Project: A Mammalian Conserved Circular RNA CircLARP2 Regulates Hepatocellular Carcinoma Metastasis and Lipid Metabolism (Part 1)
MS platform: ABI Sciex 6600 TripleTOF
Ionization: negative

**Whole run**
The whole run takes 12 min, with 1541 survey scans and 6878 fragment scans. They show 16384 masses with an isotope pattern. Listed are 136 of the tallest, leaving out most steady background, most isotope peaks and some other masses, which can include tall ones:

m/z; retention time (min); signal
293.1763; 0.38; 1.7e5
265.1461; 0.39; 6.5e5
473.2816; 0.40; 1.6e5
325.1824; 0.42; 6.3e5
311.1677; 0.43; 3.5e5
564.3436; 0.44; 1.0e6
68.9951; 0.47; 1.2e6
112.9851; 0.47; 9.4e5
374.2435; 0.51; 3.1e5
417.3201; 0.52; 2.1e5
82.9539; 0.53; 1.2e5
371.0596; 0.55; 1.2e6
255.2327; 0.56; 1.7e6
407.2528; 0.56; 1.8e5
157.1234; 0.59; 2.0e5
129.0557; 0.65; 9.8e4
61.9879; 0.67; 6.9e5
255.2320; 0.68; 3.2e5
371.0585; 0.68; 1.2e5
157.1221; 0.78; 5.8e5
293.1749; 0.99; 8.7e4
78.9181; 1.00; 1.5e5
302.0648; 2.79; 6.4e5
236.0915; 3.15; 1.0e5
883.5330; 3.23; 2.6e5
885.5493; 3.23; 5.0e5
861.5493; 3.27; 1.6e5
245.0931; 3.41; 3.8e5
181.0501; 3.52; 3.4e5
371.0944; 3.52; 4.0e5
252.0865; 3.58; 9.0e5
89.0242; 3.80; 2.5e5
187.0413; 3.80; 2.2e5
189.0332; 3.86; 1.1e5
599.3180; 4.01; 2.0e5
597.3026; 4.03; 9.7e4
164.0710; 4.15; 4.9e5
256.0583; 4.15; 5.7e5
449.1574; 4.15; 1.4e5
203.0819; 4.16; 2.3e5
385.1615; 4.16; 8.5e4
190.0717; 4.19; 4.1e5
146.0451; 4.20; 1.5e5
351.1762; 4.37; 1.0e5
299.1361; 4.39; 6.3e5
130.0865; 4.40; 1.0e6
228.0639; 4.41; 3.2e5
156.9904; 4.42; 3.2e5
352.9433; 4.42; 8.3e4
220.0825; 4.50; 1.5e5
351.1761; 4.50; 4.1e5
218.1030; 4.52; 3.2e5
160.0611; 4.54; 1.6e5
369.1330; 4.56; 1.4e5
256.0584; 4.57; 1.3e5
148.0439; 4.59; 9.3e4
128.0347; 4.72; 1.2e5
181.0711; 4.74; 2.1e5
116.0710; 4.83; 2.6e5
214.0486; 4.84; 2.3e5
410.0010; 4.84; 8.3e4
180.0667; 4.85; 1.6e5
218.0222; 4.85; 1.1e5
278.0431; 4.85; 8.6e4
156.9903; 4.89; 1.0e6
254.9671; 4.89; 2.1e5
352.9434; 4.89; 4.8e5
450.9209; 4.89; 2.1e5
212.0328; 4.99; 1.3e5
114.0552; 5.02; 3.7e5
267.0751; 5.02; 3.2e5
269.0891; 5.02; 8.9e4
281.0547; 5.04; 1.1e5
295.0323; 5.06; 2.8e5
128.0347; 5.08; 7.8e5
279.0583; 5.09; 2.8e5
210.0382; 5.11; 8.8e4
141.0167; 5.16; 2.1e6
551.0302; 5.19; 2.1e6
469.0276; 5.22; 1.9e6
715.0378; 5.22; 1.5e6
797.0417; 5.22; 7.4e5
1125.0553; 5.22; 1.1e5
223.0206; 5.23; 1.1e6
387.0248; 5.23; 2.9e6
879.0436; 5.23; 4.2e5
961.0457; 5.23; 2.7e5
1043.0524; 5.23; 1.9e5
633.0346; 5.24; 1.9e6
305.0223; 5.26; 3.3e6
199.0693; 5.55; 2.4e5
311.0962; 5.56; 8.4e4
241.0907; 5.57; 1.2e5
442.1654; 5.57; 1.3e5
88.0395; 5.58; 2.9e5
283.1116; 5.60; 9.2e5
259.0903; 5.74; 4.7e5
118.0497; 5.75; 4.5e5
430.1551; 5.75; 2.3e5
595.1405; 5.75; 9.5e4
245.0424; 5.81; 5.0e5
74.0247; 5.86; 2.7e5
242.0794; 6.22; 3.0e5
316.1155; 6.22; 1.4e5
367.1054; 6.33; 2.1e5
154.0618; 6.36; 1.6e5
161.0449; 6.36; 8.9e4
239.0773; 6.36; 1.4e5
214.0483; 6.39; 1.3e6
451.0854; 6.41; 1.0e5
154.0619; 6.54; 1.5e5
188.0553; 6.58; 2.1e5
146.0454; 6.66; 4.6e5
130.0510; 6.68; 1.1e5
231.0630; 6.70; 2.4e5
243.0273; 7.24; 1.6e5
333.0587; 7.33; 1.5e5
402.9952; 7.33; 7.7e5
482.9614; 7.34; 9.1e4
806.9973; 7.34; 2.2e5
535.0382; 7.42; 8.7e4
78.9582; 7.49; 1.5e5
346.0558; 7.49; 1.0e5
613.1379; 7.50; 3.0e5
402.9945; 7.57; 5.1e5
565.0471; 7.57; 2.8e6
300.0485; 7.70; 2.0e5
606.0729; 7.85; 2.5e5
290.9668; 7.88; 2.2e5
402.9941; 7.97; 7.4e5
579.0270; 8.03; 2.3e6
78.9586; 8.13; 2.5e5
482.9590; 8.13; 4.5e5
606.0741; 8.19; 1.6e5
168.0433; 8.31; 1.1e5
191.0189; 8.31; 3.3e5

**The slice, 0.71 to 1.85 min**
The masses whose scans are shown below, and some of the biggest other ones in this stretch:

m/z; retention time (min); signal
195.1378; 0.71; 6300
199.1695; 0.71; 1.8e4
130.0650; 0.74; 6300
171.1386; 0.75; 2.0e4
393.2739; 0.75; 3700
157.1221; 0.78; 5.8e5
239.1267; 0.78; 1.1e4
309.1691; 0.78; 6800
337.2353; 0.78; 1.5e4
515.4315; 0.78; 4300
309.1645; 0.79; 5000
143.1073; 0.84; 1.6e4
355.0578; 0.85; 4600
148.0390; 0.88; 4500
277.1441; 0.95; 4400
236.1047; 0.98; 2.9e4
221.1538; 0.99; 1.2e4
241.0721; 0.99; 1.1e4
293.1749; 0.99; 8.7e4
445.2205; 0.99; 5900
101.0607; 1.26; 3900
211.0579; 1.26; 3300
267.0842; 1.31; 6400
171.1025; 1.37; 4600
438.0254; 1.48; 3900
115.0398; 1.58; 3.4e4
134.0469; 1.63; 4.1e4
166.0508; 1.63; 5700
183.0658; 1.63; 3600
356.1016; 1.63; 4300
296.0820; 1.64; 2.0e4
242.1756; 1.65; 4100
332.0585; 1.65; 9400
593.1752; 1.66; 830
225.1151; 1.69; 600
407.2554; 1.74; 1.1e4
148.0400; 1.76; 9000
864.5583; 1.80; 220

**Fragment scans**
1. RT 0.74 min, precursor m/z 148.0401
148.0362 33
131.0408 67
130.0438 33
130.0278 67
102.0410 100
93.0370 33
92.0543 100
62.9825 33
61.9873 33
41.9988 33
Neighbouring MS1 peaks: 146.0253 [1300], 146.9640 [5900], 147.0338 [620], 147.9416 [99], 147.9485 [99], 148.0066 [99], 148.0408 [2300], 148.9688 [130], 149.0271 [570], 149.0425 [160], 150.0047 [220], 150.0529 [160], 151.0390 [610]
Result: Ion formula C8H6NO2-; adduct and structure open. Some main peaks are unassigned, so the spectrum may be mixed.

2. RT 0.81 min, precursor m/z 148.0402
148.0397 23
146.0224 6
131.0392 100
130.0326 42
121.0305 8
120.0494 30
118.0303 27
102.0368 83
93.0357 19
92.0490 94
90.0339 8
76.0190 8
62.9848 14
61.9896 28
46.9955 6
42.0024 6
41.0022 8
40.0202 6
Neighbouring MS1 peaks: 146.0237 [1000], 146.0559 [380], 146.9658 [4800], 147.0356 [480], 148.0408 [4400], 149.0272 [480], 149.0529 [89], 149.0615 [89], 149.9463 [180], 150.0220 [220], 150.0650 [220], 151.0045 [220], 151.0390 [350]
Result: Ion formula C8H6NO2-; adduct and structure open.

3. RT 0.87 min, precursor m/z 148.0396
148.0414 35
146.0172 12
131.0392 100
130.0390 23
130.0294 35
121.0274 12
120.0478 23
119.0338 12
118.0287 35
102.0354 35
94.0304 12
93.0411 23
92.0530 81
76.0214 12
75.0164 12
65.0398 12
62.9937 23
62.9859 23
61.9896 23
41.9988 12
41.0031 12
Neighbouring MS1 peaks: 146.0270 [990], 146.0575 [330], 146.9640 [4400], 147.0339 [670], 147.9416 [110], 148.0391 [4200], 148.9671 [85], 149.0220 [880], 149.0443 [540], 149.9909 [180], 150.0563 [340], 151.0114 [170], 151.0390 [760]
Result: Ion formula C8H6NO2-; adduct and structure open.

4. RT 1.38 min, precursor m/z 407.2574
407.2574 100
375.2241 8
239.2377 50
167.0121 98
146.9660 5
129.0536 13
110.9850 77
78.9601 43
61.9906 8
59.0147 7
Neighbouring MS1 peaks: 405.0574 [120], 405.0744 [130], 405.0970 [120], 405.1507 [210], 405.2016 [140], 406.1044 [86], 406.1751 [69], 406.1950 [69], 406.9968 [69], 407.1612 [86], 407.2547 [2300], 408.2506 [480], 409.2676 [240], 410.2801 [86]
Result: Ion formula C20H40O6P-; adduct and structure open. Confidence 0.95.
Assigned peaks:
m/z 59.0147 C2H3O2-
m/z 78.9601 O3P-
m/z 110.9850 CH4O4P-
m/z 239.2377 C16H31O-
m/z 407.2574 C20H40O6P- (precursor)

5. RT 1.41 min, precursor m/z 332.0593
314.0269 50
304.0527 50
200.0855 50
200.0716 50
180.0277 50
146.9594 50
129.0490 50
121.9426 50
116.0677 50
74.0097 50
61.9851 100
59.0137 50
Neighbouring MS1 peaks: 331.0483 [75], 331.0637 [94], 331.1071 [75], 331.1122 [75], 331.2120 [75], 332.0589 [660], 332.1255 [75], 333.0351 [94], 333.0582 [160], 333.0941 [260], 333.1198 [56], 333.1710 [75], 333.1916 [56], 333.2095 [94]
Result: Ion formula C11H15ClN5O3S-; adduct and structure open. Another ion of the same compound would help confirm this. Confidence 0.95.
Assigned peaks:
m/z 59.0137 C2H3O2-
m/z 146.9594 C3ClN2O3-
m/z 200.0716 C7H11ClN5-

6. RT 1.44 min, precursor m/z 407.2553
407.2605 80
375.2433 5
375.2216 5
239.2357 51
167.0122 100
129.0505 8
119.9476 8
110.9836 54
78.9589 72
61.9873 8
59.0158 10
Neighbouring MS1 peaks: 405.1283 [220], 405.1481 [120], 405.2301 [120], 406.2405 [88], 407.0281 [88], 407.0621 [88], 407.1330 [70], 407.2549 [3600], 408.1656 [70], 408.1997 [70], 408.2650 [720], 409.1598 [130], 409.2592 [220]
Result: Ion formula C20H40O6P-; adduct and structure open. Confidence 0.95.
Assigned peaks:
m/z 78.9589 O3P-
m/z 110.9836 CH4O4P-
m/z 239.2357 C16H31O-
m/z 407.2605 C20H40O6P- (precursor)

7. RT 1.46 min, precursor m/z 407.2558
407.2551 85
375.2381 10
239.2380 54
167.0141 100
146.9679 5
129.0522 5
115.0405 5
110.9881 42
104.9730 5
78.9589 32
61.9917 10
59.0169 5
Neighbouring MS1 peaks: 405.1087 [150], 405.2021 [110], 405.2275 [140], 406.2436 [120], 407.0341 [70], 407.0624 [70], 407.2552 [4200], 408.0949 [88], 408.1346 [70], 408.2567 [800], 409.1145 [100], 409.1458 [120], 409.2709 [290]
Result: Ion formula C20H40O6P-; adduct and structure open.

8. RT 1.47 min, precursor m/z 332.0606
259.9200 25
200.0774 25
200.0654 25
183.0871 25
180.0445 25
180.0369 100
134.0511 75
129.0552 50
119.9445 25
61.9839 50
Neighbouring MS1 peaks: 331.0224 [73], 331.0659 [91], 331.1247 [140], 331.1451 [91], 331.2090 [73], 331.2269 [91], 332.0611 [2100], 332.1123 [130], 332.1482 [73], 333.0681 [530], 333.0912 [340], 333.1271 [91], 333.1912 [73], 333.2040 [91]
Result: Likely 5'-methylthioadenosine, CSCC1OC(n2cnc3c(N)ncnc32)C(O)C1O or a close isomer (C11H15N5O3S, [M+Cl]-). Another ion of the same compound would help confirm this. Confidence 0.74.
Assigned peaks:
m/z 129.0552 C6H9O3-
m/z 180.0369 C5H11ClN3S-
m/z 183.0871 C7H11N4O2-
m/z 200.0774 C6H10N5O3-

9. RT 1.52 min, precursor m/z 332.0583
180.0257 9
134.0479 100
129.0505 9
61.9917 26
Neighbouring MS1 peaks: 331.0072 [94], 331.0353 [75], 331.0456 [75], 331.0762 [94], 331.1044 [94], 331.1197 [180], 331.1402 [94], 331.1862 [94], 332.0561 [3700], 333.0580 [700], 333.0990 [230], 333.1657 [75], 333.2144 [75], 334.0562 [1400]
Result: Likely 5'-methylthioadenosine, CSCC1OC(n2cnc3c(N)ncnc32)C(O)C1O or a close isomer (C11H15N5O3S, [M+Cl]-). Another ion of the same compound would help confirm this. Confidence 0.74.
Assigned peaks:
m/z 129.0505 C5H9N2S-
m/z 180.0257 C6H11ClNOS-

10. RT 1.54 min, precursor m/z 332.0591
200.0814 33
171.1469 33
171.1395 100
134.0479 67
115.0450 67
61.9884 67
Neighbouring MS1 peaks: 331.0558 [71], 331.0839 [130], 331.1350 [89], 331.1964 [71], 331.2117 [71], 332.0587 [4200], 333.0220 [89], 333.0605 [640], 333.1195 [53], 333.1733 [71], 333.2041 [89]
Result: Tentative composition C11H15ClN5O3S-. Confidence 0.69.

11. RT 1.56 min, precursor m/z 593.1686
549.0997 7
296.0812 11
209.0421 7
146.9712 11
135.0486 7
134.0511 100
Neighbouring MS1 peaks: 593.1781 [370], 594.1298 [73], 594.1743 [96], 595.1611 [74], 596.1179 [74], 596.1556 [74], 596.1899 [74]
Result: [2M-H]- of C11H15N5O3S; a weak lead is 5'-methylthioadenosine, CSCC1OC(n2cnc3c(N)ncnc32)C(O)C1O or something close to it. Another ion of the same compound would help confirm this. Confidence 0.59.
Assigned peaks:
m/z 135.0486 C5H11O2S-

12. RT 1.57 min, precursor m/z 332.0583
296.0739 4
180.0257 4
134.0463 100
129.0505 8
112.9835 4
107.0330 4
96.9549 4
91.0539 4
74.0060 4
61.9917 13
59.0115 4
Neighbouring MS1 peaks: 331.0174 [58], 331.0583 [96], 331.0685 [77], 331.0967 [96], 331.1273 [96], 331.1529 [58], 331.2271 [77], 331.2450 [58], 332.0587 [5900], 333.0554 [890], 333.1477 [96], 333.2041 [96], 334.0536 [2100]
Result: Likely 5'-methylthioadenosine, CSCC1OC(n2cnc3c(N)ncnc32)C(O)C1O or a close isomer (C11H15N5O3S, [M+Cl]-). Another ion of the same compound would help confirm this. Confidence 0.74.
Assigned peaks:
m/z 74.0060 C2H4NS-
m/z 91.0539 C7H7-
m/z 112.9835 C2H6ClOS-
m/z 129.0505 C5H9N2S-
m/z 134.0463 C5H4N5-
m/z 180.0257 C6H11ClNOS-

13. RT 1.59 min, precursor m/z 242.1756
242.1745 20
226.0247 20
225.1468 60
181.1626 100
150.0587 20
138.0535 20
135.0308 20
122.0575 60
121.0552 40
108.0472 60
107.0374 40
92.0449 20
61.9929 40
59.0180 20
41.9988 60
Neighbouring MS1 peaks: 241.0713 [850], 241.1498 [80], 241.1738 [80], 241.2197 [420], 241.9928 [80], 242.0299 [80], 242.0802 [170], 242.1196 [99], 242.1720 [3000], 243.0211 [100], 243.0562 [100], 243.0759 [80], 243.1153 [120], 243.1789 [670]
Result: Ion formula C13H24NO3-; adduct and structure open. A better scan would help confirm this. Some main peaks are unassigned, so the spectrum may be mixed.

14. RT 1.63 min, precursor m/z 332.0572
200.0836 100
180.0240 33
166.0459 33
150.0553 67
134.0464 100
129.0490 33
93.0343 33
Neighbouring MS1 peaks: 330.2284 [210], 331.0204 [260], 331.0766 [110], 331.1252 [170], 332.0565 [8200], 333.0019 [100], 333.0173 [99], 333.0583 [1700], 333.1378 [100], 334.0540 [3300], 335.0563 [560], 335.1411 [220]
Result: Likely 5'-methylthioadenosine, CSCC1OC(n2cnc3c(N)ncnc32)C(O)C1O or a close isomer (C11H15N5O3S, [M+Cl]-). Another ion of the same compound would help confirm this. Confidence 0.72.
Assigned peaks:
m/z 93.0343 C6H5O-
m/z 134.0464 C5H4N5-

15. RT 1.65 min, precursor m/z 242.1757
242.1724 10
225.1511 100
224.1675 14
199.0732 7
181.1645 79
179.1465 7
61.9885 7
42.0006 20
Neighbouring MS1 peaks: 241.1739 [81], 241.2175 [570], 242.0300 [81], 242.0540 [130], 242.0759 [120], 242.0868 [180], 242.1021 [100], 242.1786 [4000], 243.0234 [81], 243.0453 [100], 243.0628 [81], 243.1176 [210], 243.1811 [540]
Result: Likely formula C13H25NO3 ([M-H]-, ion C13H24NO3-). A better scan would help confirm this. Confidence 0.77.
Assigned peaks:
m/z 224.1675 C13H22NO2- (H2O lost)
m/z 225.1511 C13H21O3- (NH3 lost)

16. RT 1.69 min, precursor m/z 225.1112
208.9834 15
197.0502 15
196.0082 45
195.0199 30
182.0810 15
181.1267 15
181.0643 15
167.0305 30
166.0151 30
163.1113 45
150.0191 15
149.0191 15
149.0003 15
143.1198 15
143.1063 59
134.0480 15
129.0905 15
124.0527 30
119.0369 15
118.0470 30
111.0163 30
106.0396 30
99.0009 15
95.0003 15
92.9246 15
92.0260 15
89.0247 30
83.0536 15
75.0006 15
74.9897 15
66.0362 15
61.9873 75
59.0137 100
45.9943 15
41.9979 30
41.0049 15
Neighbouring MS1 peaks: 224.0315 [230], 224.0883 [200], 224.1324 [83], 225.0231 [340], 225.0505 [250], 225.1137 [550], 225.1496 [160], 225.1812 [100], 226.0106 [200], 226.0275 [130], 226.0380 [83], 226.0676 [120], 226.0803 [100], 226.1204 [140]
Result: By mass alone: 66.0362 C4H4N-, 59.0137 C2H3O2-, 41.0049 C2HO-. The spectrum may be mixed.

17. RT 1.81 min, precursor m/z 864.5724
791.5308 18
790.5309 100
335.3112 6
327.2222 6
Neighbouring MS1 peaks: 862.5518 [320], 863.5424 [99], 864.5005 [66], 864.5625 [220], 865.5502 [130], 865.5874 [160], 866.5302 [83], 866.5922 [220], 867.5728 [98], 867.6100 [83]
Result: Tentatively the lipid PC 38:6 (C46H80NO8P, [M+CH3COO]-). Confidence 0.65.
Assigned peaks:
m/z 790.5309 C45H77NO8P- (C3H6O2 lost)

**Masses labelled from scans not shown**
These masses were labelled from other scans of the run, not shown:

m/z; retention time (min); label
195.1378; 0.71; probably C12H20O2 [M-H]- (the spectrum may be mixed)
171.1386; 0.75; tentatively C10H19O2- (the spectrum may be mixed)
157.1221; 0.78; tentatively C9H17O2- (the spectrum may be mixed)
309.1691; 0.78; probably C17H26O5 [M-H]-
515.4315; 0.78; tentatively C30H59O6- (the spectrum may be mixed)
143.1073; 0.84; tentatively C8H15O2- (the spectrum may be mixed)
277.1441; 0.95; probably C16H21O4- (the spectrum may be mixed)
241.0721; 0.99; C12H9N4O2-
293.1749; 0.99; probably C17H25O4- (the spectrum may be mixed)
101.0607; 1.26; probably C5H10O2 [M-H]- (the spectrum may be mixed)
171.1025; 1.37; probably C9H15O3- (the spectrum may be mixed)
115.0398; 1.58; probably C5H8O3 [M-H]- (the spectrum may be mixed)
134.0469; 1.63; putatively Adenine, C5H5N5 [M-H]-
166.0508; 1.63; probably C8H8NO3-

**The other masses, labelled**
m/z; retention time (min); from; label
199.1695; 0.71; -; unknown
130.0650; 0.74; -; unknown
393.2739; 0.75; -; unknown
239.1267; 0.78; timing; probably [M-H+CH3COONa]- of the molecule that gives 157.1221 (tentatively C9H18O2)
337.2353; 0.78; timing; probably [2M+Na-2H]- of the molecule that gives 157.1221 (tentatively C9H18O2)
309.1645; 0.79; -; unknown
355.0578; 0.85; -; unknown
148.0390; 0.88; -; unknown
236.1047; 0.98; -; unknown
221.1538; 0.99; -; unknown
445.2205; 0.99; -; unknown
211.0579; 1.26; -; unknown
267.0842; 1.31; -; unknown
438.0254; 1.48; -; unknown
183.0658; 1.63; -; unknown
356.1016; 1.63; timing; probably [M+CH3COO]- of the molecule that gives 332.0585 (likely 5'-methylthioadenosine or an isomer)
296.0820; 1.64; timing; probably [M-H]- of the molecule that gives 332.0585 (likely 5'-methylthioadenosine or an isomer)
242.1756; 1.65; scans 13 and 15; probably C13H25NO3 [M-H]-
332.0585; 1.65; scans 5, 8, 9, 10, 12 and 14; likely 5'-methylthioadenosine or an isomer, C11H15N5O3S [M+Cl]-
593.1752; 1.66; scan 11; tentatively 5'-methylthioadenosine or an isomer, C11H15N5O3S [2M-H]-
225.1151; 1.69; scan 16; unknown
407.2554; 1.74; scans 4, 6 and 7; C20H40O6P-
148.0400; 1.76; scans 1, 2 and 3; probably C8H6NO2- (the spectrum may be mixed)
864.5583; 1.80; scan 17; tentatively PC 38:6, C46H80NO8P [M+CH3COO]-

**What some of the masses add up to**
- At 0.78 min, 3 masses probably come from one molecule, C9H18O2: 157.1221 [M-H]-, 239.1267 [M-H+CH3COONa]- and 337.2353 [2M+Na-2H]-.
- At 1.65 min, 3 masses probably come from one molecule, likely 5'-methylthioadenosine or an isomer (C11H15N5O3S): 332.0585 [M+Cl]-, 296.0820 [M-H]- and 356.1016 [M+CH3COO]-.